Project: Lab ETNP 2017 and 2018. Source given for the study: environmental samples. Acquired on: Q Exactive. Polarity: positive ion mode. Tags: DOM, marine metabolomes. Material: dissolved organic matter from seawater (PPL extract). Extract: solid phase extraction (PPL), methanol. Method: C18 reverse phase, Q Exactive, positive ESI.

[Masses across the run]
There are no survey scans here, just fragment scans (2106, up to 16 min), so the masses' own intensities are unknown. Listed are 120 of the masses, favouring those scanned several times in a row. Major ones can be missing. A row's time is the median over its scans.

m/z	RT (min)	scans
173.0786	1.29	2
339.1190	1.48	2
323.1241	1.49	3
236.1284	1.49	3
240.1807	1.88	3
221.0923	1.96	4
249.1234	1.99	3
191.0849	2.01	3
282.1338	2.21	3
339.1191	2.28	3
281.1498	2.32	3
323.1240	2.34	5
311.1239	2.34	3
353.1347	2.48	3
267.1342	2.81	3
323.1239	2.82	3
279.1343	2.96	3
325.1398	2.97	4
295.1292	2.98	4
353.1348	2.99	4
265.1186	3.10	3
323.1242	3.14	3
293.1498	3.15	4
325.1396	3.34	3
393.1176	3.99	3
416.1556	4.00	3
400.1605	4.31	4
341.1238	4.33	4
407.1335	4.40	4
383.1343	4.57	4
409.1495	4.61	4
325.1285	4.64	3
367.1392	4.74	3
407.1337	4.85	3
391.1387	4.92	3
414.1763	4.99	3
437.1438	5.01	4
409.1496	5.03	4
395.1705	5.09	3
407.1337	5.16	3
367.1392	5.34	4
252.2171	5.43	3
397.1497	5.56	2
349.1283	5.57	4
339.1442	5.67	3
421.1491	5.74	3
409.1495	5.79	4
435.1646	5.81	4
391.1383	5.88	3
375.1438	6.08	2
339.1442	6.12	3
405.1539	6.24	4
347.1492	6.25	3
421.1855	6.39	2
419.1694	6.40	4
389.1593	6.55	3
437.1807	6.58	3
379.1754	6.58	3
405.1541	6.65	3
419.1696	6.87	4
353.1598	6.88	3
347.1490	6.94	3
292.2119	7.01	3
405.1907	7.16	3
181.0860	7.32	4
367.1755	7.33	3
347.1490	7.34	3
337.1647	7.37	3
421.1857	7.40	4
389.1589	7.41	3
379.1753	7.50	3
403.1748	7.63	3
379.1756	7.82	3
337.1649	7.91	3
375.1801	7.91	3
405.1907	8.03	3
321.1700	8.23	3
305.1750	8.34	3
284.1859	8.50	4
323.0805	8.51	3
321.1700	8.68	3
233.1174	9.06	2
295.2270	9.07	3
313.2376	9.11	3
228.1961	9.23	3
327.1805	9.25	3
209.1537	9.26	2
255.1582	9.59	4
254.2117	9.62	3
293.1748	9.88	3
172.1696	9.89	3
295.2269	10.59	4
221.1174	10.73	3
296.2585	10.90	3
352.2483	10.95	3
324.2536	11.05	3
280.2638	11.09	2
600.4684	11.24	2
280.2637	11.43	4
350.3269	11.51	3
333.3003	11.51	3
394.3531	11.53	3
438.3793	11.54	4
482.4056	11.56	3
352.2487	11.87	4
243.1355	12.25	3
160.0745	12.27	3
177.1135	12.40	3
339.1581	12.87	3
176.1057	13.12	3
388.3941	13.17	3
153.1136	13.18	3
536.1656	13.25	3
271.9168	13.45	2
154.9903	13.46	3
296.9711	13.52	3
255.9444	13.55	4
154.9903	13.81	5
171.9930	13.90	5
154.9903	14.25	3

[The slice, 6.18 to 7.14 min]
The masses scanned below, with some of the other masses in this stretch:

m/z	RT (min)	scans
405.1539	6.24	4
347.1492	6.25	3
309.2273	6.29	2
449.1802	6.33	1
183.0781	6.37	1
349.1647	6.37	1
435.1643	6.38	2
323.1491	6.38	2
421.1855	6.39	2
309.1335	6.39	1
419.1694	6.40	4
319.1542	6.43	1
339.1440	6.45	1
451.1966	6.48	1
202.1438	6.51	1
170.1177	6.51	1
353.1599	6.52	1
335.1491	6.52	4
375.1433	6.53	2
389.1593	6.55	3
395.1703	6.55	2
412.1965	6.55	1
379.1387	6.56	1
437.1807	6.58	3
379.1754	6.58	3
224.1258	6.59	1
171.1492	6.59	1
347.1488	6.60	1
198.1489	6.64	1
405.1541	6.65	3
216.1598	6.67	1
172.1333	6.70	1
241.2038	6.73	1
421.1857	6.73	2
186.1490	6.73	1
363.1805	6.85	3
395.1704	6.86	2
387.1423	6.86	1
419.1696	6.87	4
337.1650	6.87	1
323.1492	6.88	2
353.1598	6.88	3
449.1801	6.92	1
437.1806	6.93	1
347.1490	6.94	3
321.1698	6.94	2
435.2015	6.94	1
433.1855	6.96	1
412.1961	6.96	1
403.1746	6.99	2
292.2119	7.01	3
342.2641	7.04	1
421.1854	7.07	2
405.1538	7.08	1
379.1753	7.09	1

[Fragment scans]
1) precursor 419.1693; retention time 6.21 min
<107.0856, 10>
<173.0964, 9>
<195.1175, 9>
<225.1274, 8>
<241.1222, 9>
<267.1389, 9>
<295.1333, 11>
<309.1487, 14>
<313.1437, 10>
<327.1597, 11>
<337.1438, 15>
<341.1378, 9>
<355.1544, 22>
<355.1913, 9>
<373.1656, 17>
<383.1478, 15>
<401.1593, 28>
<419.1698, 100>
Tentative composition C22H27O8+. Confidence 0.73.
Annotated peaks: m/z 107.0856 C8H11+; m/z 173.0964 C12H13O+; m/z 195.1175 C15H15+; m/z 225.1274 C16H17O+; m/z 241.1222 C16H17O2+; m/z 267.1389 C18H19O2+; m/z 295.1333 C19H19O3+; m/z 309.1487 C20H21O3+; m/z 313.1437 C19H21O4+; m/z 327.1597 C20H23O4+ loss of C2H4O4; m/z 337.1438 C21H21O4+; m/z 341.1378 C20H21O5+ loss of C2H6O3; m/z 355.1544 C21H23O5+ loss of CH2O2 + H2O; m/z 373.1656 C21H25O6+ loss of CH2O2; m/z 401.1593 C22H25O7+ loss of H2O; m/z 419.1698 C22H27O8+ precursor

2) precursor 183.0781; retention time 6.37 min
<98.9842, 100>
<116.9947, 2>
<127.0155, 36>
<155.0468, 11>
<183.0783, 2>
Triethyl phosphate, CCOP(=O)(OCC)OCC; C6H15O4P, [M+H]+. No standard was run. Confidence 0.98. Class: Organic phosphoric acids and derivatives.
Possible structures for C6H15O4P [M+H]+ (probability): Triethyl phosphate, CCOP(=O)(OCC)OCC, p=0.98; none of these, p=0.02
Annotated peaks: m/z 98.9842 H4O4P+ loss of C6H12; m/z 127.0155 C2H8O4P+ loss of C4H8; m/z 155.0468 C4H12O4P+ loss of C2H4; m/z 183.0783 C6H16O4P+ precursor

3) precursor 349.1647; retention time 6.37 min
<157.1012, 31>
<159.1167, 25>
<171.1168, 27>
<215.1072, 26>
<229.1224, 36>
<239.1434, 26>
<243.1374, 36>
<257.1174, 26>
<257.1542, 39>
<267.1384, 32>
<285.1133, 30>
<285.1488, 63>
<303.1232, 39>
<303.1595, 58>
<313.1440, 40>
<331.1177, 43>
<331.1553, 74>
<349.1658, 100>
C19H25O6+; most likely C19H24O6 as [M+H]+. No structure assigned. Confidence 0.91.
Annotated peaks: m/z 157.1012 C12H13+; m/z 159.1167 C12H15+; m/z 171.1168 C13H15+; m/z 215.1072 C14H15O2+; m/z 229.1224 C15H17O2+; m/z 239.1434 C17H19O+; m/z 243.1374 C16H19O2+; m/z 257.1174 C16H17O3+ loss of C3H8O3; m/z 257.1542 C17H21O2+ loss of C2H4O4; m/z 267.1384 C18H19O2+; m/z 285.1133 C17H17O4+; m/z 285.1488 C18H21O3+ loss of CH2O2 + H2O; m/z 303.1232 C17H19O5+ loss of C2H6O; m/z 303.1595 C18H23O4+ loss of CH2O2; m/z 313.1440 C19H21O4+ loss of 2 H2O; m/z 331.1553 C19H23O5+ loss of H2O; m/z 349.1658 C19H25O6+ precursor

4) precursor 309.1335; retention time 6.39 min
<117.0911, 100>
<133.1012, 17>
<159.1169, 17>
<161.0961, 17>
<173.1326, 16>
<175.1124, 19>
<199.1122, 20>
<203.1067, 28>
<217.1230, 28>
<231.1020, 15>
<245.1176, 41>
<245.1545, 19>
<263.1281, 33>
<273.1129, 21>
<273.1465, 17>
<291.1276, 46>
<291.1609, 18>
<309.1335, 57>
C16H21O6+; most likely C16H20O6 as [M+H]+. No structure assigned. Confidence 0.92.
Annotated peaks: m/z 117.0911 C6H13O2+; m/z 133.1012 C10H13+; m/z 159.1169 C12H15+; m/z 161.0961 C11H13O+; m/z 173.1326 C13H17+; m/z 175.1124 C12H15O+; m/z 199.1122 C14H15O+; m/z 203.1067 C13H15O2+; m/z 217.1230 C14H17O2+ loss of C2H4O4; m/z 231.1020 C14H15O3+ loss of C2H6O3; m/z 245.1176 C15H17O3+ loss of CH2O2 + H2O; m/z 263.1281 C15H19O4+ loss of CH2O2; m/z 273.1129 C16H17O4+ loss of 2 H2O; m/z 309.1335 C16H21O6+ precursor

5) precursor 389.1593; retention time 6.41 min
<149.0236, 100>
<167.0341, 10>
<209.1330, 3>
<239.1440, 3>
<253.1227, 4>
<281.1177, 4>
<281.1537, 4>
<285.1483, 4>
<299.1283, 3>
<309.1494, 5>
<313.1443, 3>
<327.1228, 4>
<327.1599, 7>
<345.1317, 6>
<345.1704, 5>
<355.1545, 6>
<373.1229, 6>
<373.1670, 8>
Tentative composition C21H25O7+. This scan alone may not settle the call. Confidence 0.77.
Annotated peaks: m/z 149.0236 C8H5O3+; m/z 167.0341 C8H7O4+; m/z 281.1177 C18H17O3+; m/z 281.1537 C19H21O2+; m/z 309.1494 C20H21O3+ loss of CH4O4; m/z 327.1599 C20H23O4+ loss of CH2O3; m/z 345.1704 C20H25O5+ loss of CO2

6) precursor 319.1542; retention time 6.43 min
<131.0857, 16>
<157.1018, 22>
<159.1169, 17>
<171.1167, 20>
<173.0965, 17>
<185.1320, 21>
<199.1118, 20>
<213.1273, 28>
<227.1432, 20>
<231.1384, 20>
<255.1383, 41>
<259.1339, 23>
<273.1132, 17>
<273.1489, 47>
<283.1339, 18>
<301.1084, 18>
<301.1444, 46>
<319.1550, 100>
Ion formula C18H23O5+; adduct and structure open. Confidence 1.00.
Annotated peaks: m/z 131.0857 C10H11+; m/z 157.1018 C12H13+; m/z 159.1169 C12H15+; m/z 171.1167 C13H15+; m/z 173.0965 C12H13O+; m/z 185.1320 C14H17+; m/z 199.1118 C14H15O+; m/z 213.1273 C15H17O+; m/z 227.1432 C16H19O+ loss of C2H4O4; m/z 231.1384 C15H19O2+ loss of C3H4O3; m/z 255.1383 C17H19O2+ loss of CH2O2 + H2O; m/z 259.1339 C16H19O3+ loss of C2H4O2; m/z 273.1132 C16H17O4+ loss of C2H6O; m/z 273.1489 C17H21O3+ loss of CH2O2; m/z 283.1339 C18H19O3+ loss of 2 H2O; m/z 301.1444 C18H21O4+ loss of H2O; m/z 319.1550 C18H23O5+ precursor

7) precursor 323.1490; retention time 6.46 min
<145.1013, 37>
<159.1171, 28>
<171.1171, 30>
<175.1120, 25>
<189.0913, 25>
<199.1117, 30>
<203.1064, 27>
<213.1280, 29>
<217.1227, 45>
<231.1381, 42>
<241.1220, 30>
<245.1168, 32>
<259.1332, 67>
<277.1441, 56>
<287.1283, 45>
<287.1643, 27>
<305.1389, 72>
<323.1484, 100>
C17H23O6+; most likely C17H22O6 as [M+H]+. No structure assigned. Confidence 0.91.
Annotated peaks: m/z 145.1013 C11H13+; m/z 159.1171 C12H15+; m/z 171.1171 C13H15+; m/z 175.1120 C12H15O+; m/z 189.0913 C12H13O2+; m/z 199.1117 C14H15O+; m/z 203.1064 C13H15O2+; m/z 213.1280 C15H17O+; m/z 217.1227 C14H17O2+; m/z 231.1381 C15H19O2+ loss of C2H4O4; m/z 241.1220 C16H17O2+; m/z 245.1168 C15H17O3+ loss of C2H6O3; m/z 259.1332 C16H19O3+ loss of CH2O2 + H2O; m/z 277.1441 C16H21O4+ loss of CH2O2; m/z 287.1283 C17H19O4+ loss of 2 H2O; m/z 305.1389 C17H21O5+ loss of H2O; m/z 323.1484 C17H23O6+ precursor

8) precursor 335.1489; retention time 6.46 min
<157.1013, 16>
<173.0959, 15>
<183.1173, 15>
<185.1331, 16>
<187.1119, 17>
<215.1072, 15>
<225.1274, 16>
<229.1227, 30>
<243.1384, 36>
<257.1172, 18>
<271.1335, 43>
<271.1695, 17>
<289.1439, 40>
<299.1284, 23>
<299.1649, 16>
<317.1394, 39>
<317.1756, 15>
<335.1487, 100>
Ion formula C18H23O6+; adduct and structure open. Confidence 1.00.
Annotated peaks: m/z 157.1013 C12H13+; m/z 173.0959 C12H13O+; m/z 183.1173 C14H15+; m/z 185.1331 C14H17+; m/z 187.1119 C13H15O+; m/z 215.1072 C14H15O2+; m/z 225.1274 C16H17O+; m/z 229.1227 C15H17O2+; m/z 243.1384 C16H19O2+ loss of C2H4O4; m/z 257.1172 C16H17O3+ loss of C2H6O3; m/z 271.1335 C17H19O3+ loss of CH2O2 + H2O; m/z 289.1439 C17H21O4+ loss of CH2O2; m/z 299.1284 C18H19O4+ loss of 2 H2O; m/z 317.1394 C18H21O5+ loss of H2O; m/z 335.1487 C18H23O6+ precursor

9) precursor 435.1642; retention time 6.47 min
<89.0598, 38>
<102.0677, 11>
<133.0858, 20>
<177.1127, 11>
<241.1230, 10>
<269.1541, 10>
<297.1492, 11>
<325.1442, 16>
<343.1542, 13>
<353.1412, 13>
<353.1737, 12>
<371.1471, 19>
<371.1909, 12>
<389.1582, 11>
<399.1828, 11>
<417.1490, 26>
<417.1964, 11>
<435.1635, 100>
Tentative composition C22H27O9+. This scan alone may not settle the call. Confidence 0.83.
Annotated peaks: m/z 89.0598 C4H9O2+; m/z 133.0858 C6H13O3+; m/z 177.1127 C8H17O4+; m/z 241.1230 C16H17O2+; m/z 269.1541 C18H21O2+; m/z 297.1492 C19H21O3+; m/z 325.1442 C20H21O4+; m/z 343.1542 C20H23O5+ loss of C2H4O4; m/z 435.1635 C22H27O9+ precursor

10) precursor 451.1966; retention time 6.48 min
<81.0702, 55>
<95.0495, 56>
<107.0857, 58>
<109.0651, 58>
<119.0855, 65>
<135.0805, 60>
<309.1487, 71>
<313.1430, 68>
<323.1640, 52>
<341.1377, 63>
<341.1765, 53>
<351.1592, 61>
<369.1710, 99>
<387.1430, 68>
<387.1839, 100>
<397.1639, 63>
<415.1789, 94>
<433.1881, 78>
Tentative composition C23H31O9+. Confidence 0.84.
Annotated peaks: m/z 81.0702 C6H9+; m/z 95.0495 C6H7O+; m/z 107.0857 C8H11+; m/z 109.0651 C7H9O+; m/z 119.0855 C9H11+; m/z 135.0805 C9H11O+; m/z 309.1487 C20H21O3+; m/z 313.1430 C19H21O4+; m/z 323.1640 C21H23O3+; m/z 341.1377 C20H21O5+; m/z 351.1592 C22H23O4+; m/z 369.1710 C22H25O5+; m/z 387.1430 C21H23O7+; m/z 397.1639 C23H25O6+ loss of 3 H2O

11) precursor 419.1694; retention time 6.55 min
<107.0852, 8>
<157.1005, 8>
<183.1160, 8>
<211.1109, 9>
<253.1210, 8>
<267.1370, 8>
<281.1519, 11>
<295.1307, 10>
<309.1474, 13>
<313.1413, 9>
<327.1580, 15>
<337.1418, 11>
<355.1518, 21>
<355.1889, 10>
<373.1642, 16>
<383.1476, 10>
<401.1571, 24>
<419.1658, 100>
Likely metal adduct ion. Confidence 0.63.

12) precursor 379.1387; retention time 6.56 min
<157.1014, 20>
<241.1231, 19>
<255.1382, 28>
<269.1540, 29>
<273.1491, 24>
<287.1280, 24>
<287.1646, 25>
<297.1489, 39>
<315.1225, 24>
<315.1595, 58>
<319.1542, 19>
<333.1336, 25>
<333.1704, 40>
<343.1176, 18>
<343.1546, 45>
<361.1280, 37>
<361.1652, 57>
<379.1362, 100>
Precursor loses H2O to 361.1280, 2 H2O to 343.1176, CH2O2 to 333.1336, CH2O2 + H2O to 315.1225. Small ions: 157.1014 C12H13+. No formula scored well. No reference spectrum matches.

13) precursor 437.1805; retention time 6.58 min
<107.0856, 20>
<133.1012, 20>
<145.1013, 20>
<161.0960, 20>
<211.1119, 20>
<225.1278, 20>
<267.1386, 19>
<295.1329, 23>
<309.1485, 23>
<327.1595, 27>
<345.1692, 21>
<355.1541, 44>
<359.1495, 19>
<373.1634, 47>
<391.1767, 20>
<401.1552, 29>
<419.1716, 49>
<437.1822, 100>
C22H29O9+; most likely C22H28O9 as [M+H]+. No structure assigned. Confidence 0.89. Class: Prenol lipids.
Annotated peaks: m/z 107.0856 C8H11+; m/z 133.1012 C10H13+; m/z 145.1013 C11H13+; m/z 161.0960 C11H13O+; m/z 211.1119 C15H15O+; m/z 225.1278 C16H17O+; m/z 267.1386 C18H19O2+; m/z 295.1329 C19H19O3+; m/z 309.1485 C20H21O3+; m/z 327.1595 C20H23O4+; m/z 345.1692 C20H25O5+ loss of C2H4O4; m/z 355.1541 C21H23O5+; m/z 359.1495 C20H23O6+ loss of C2H6O3; m/z 391.1767 C21H27O7+ loss of CH2O2; m/z 419.1716 C22H27O8+ loss of H2O; m/z 437.1822 C22H29O9+ precursor

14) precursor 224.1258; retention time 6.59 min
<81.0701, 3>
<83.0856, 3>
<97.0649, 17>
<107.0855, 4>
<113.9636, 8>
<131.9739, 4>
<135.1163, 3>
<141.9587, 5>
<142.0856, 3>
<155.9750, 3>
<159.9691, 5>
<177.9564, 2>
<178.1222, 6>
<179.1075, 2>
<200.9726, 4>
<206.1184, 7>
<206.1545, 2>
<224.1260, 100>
Ion formula C10H19NNaO3+; adduct and structure open. Another ion of the same compound would help confirm this.

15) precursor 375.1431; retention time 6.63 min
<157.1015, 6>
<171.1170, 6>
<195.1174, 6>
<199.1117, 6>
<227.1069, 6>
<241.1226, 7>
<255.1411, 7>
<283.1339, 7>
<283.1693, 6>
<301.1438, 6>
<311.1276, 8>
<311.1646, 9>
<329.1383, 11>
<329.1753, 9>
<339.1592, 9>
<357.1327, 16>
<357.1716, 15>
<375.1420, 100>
Tentative composition C18H24NaO7+. Another ion of the same compound would help confirm this. Confidence 0.88.
Annotated peaks: m/z 157.1015 C12H13+; m/z 171.1170 C13H15+; m/z 195.1174 C15H15+; m/z 199.1117 C14H15O+; m/z 227.1069 C15H15O2+; m/z 241.1226 C16H17O2+; m/z 283.1339 C18H19O3+; m/z 301.1438 C18H21O4+; m/z 375.1420 C18H24NaO7+ precursor

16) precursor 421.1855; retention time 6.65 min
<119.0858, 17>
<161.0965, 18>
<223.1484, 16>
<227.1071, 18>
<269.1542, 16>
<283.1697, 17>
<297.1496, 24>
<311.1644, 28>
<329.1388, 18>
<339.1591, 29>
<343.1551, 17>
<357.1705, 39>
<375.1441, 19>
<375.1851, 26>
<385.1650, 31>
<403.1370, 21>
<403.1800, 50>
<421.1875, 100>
C22H29O8+; most likely C22H28O8 as [M+H]+. No structure assigned. Confidence 0.93.
Annotated peaks: m/z 119.0858 C9H11+; m/z 161.0965 C11H13O+; m/z 223.1484 C17H19+; m/z 227.1071 C15H15O2+; m/z 269.1542 C18H21O2+; m/z 283.1697 C19H23O2+; m/z 297.1496 C19H21O3+; m/z 311.1644 C20H23O3+; m/z 329.1388 C19H21O5+ loss of C3H8O3; m/z 339.1591 C21H23O4+; m/z 343.1551 C20H23O5+ loss of C2H6O3; m/z 357.1705 C21H25O5+ loss of CH2O2 + H2O; m/z 375.1441 C20H23O7+ loss of C2H6O; m/z 385.1650 C22H25O6+ loss of 2 H2O; m/z 421.1875 C22H29O8+ precursor

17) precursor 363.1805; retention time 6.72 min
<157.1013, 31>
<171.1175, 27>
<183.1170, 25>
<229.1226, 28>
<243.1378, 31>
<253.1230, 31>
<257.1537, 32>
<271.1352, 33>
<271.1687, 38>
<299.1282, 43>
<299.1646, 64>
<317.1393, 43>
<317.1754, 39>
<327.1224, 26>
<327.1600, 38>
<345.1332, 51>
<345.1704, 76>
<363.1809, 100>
C20H27O6+; most likely C20H26O6 as [M+H]+. No structure assigned. Confidence 0.90.
Annotated peaks: m/z 157.1013 C12H13+; m/z 171.1175 C13H15+; m/z 183.1170 C14H15+; m/z 229.1226 C15H17O2+; m/z 243.1378 C16H19O2+; m/z 253.1230 C17H17O2+; m/z 257.1537 C17H21O2+; m/z 271.1687 C18H23O2+ loss of C2H4O4; m/z 299.1282 C18H19O4+; m/z 299.1646 C19H23O3+ loss of CH2O2 + H2O; m/z 317.1393 C18H21O5+ loss of C2H6O; m/z 317.1754 C19H25O4+ loss of CH2O2; m/z 327.1600 C20H23O4+ loss of 2 H2O; m/z 345.1704 C20H25O5+ loss of H2O; m/z 363.1809 C20H27O6+ precursor

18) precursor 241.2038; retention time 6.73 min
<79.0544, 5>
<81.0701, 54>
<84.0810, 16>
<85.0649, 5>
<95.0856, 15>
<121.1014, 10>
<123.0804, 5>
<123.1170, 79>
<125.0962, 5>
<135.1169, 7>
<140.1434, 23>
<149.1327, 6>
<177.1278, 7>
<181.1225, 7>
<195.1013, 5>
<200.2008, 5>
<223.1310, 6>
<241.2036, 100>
Small ions: 140.1434 C9H18N+, 84.0810 C5H10N+. Commonly read as 84.0810 (lysine or pipecolate immonium), though other structures fit. No formula scored well. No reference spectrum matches.

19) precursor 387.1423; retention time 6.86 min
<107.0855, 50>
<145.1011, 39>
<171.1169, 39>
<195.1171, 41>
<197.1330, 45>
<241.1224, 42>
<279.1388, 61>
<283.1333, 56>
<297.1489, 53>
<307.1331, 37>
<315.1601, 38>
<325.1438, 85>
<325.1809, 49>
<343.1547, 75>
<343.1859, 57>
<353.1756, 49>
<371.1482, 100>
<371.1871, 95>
Tentative composition C19H24NaO7+. Another ion of the same compound would help confirm this. Confidence 0.69.
Annotated peaks: m/z 107.0855 C8H11+; m/z 145.1011 C11H13+; m/z 171.1169 C13H15+; m/z 195.1171 C15H15+; m/z 197.1330 C15H17+; m/z 241.1224 C16H17O2+; m/z 283.1333 C18H19O3+

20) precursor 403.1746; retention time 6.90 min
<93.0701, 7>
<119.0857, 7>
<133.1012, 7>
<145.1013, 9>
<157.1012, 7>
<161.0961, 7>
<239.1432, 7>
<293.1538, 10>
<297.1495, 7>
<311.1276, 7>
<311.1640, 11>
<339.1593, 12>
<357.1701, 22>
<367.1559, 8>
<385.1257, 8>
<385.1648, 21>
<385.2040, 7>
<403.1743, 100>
Tentative composition C22H27O7+. Confidence 0.68.
Annotated peaks: m/z 93.0701 C7H9+; m/z 119.0857 C9H11+; m/z 133.1012 C10H13+; m/z 145.1013 C11H13+; m/z 157.1012 C12H13+; m/z 161.0961 C11H13O+; m/z 239.1432 C17H19O+; m/z 293.1538 C20H21O2+; m/z 297.1495 C19H21O3+; m/z 311.1276 C19H19O4+ loss of C3H8O3; m/z 311.1640 C20H23O3+ loss of C2H4O4; m/z 339.1593 C21H23O4+ loss of CH2O2 + H2O; m/z 357.1701 C21H25O5+ loss of CH2O2; m/z 385.1648 C22H25O6+ loss of H2O; m/z 403.1743 C22H27O7+ precursor

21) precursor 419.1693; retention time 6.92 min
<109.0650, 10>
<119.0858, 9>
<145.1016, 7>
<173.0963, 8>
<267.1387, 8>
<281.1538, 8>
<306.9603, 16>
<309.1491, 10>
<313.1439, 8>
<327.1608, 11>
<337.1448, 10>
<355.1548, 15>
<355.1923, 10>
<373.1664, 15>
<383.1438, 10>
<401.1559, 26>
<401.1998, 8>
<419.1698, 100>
Likely metal adduct ion. Confidence 0.57.

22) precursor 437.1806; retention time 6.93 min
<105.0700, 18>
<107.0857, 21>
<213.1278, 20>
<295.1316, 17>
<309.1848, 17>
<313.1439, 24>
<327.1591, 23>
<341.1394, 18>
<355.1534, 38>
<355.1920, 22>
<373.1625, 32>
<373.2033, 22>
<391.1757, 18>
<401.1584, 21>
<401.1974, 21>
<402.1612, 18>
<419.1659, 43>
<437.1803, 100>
Tentative composition C22H29O9+. Confidence 0.84.
Possible structures for C22H28O9 [M+H]+ (probability): holocanthone, CC(=O)OC1C(=O)OC2CC3C(C)=CC(=O)C(O)C3(C)C3C4(O)OCC23C1C(C)C4O, p=0.38; none of these, p=0.62
Annotated peaks: m/z 105.0700 C8H9+; m/z 107.0857 C8H11+; m/z 213.1278 C15H17O+; m/z 313.1439 C19H21O4+; m/z 327.1591 C20H23O4+; m/z 341.1394 C20H21O5+; m/z 355.1534 C21H23O5+; m/z 391.1757 C21H27O7+ loss of CH2O2; m/z 437.1803 C22H29O9+ precursor

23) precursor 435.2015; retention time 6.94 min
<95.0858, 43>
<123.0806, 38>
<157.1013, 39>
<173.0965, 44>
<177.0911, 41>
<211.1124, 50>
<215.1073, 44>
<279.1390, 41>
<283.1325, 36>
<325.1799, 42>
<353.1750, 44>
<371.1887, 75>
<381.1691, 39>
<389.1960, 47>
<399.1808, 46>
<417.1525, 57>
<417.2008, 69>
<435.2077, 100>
Tentative composition C23H31O8+. Confidence 0.83.
Possible structures for C23H30O8 [M+H]+ (probability): Vernolide-B, CC=C(C)C(=O)OC1CC(C)C2(OC)CCC(C)(C=C3OC(=O)C(COC(C)=O)=C31)O2, p=0.14; none of these, p=0.86
Annotated peaks: m/z 95.0858 C7H11+; m/z 123.0806 C8H11O+; m/z 157.1013 C12H13+; m/z 173.0965 C12H13O+; m/z 177.0911 C11H13O2+; m/z 211.1124 C15H15O+; m/z 215.1073 C14H15O2+; m/z 283.1325 C18H19O3+; m/z 325.1799 C21H25O3+; m/z 353.1750 C22H25O4+; m/z 381.1691 C23H25O5+ loss of 3 H2O; m/z 389.1960 C22H29O6+ loss of CH2O2; m/z 399.1808 C23H27O6+ loss of 2 H2O

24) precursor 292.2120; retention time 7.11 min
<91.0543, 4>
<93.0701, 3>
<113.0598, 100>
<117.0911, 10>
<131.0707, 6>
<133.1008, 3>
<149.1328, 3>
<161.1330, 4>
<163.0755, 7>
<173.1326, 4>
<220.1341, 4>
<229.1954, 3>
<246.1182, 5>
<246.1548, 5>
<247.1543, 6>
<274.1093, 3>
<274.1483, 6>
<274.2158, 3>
C14H30NO5+; most likely C14H26O5 as [M+NH4]+. No structure assigned. Confidence 0.91.
Annotated peaks: m/z 113.0598 C6H9O2+; m/z 117.0911 C6H13O2+; m/z 131.0707 C6H11O3+; m/z 161.1330 C12H17+; m/z 173.1326 C13H17+; m/z 247.1543 C12H23O5+ loss of C2H7N

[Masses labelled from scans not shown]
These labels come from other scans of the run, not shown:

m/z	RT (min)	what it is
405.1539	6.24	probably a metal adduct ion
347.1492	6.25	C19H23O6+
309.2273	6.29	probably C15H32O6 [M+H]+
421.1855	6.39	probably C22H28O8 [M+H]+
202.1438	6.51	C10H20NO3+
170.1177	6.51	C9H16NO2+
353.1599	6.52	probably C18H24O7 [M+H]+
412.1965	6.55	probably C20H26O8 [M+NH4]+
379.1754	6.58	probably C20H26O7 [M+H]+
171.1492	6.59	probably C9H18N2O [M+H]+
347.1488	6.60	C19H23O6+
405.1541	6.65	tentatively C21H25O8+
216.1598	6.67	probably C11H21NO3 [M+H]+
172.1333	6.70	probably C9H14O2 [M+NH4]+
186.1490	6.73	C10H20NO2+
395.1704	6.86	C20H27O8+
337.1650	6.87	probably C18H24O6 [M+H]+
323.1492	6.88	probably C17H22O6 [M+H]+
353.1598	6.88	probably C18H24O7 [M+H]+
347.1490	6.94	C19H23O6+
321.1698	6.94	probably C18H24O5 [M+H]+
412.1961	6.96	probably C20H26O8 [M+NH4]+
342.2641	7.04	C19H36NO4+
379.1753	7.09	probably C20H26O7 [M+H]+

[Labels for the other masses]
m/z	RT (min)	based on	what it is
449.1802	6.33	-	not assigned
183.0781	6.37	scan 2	Triethyl phosphate, C6H15O4P [M+H]+, usually a lab contaminant
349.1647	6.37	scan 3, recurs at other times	probably C19H24O6 [M+H]+ (perhaps background, or a peak's tail)
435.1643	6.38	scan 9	tentatively C22H27O9+
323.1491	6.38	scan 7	probably C17H22O6 [M+H]+
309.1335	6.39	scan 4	probably C16H20O6 [M+H]+
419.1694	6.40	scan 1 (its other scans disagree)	tentatively C22H27O8+
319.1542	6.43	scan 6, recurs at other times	C18H23O5+ (perhaps background, or a peak's tail)
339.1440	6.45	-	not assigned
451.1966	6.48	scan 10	tentatively C23H31O9+
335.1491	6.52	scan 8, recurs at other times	C18H23O6+ (perhaps background, or a peak's tail)
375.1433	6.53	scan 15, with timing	probably [M+Na]+ of the molecule that gives 353.1599 (C18H24O7)
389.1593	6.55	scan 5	tentatively C21H25O7+
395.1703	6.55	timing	probably [M+H]+ of the molecule that gives 412.1965 (C20H26O8)
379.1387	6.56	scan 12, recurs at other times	not assigned (perhaps background, or a peak's tail)
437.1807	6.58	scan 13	probably C22H28O9 [M+H]+
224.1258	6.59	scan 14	probably C10H19NNaO3+
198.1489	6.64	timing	probably [M+H-H2O]+ of the molecule that gives 216.1598 (C11H21NO3)
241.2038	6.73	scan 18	not assigned
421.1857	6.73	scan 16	probably C22H28O8 [M+H]+
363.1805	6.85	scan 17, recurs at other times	probably C20H26O6 [M+H]+ (perhaps background, or a peak's tail)
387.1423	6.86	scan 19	tentatively C19H24NaO7+
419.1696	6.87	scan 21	probably a metal adduct ion
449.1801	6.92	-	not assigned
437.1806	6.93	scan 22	tentatively C22H29O9+
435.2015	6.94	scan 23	tentatively C23H31O8+
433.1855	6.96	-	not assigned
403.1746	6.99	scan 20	tentatively C22H27O7+
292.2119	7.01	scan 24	probably C14H26O5 [M+NH4]+
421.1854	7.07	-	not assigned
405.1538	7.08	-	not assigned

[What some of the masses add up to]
- At 6.52 min, 2 masses probably come from one molecule, C18H24O7: 353.1599 [M+H]+ and 375.1433 [M+Na]+.
- At 6.55 min, 2 masses probably come from one molecule, C20H26O8: 412.1965 [M+NH4]+ and 395.1703 [M+H]+.
- At 6.67 min, 2 masses probably come from one molecule, C11H21NO3: 216.1598 [M+H]+ and 198.1489 [M+H-H2O]+.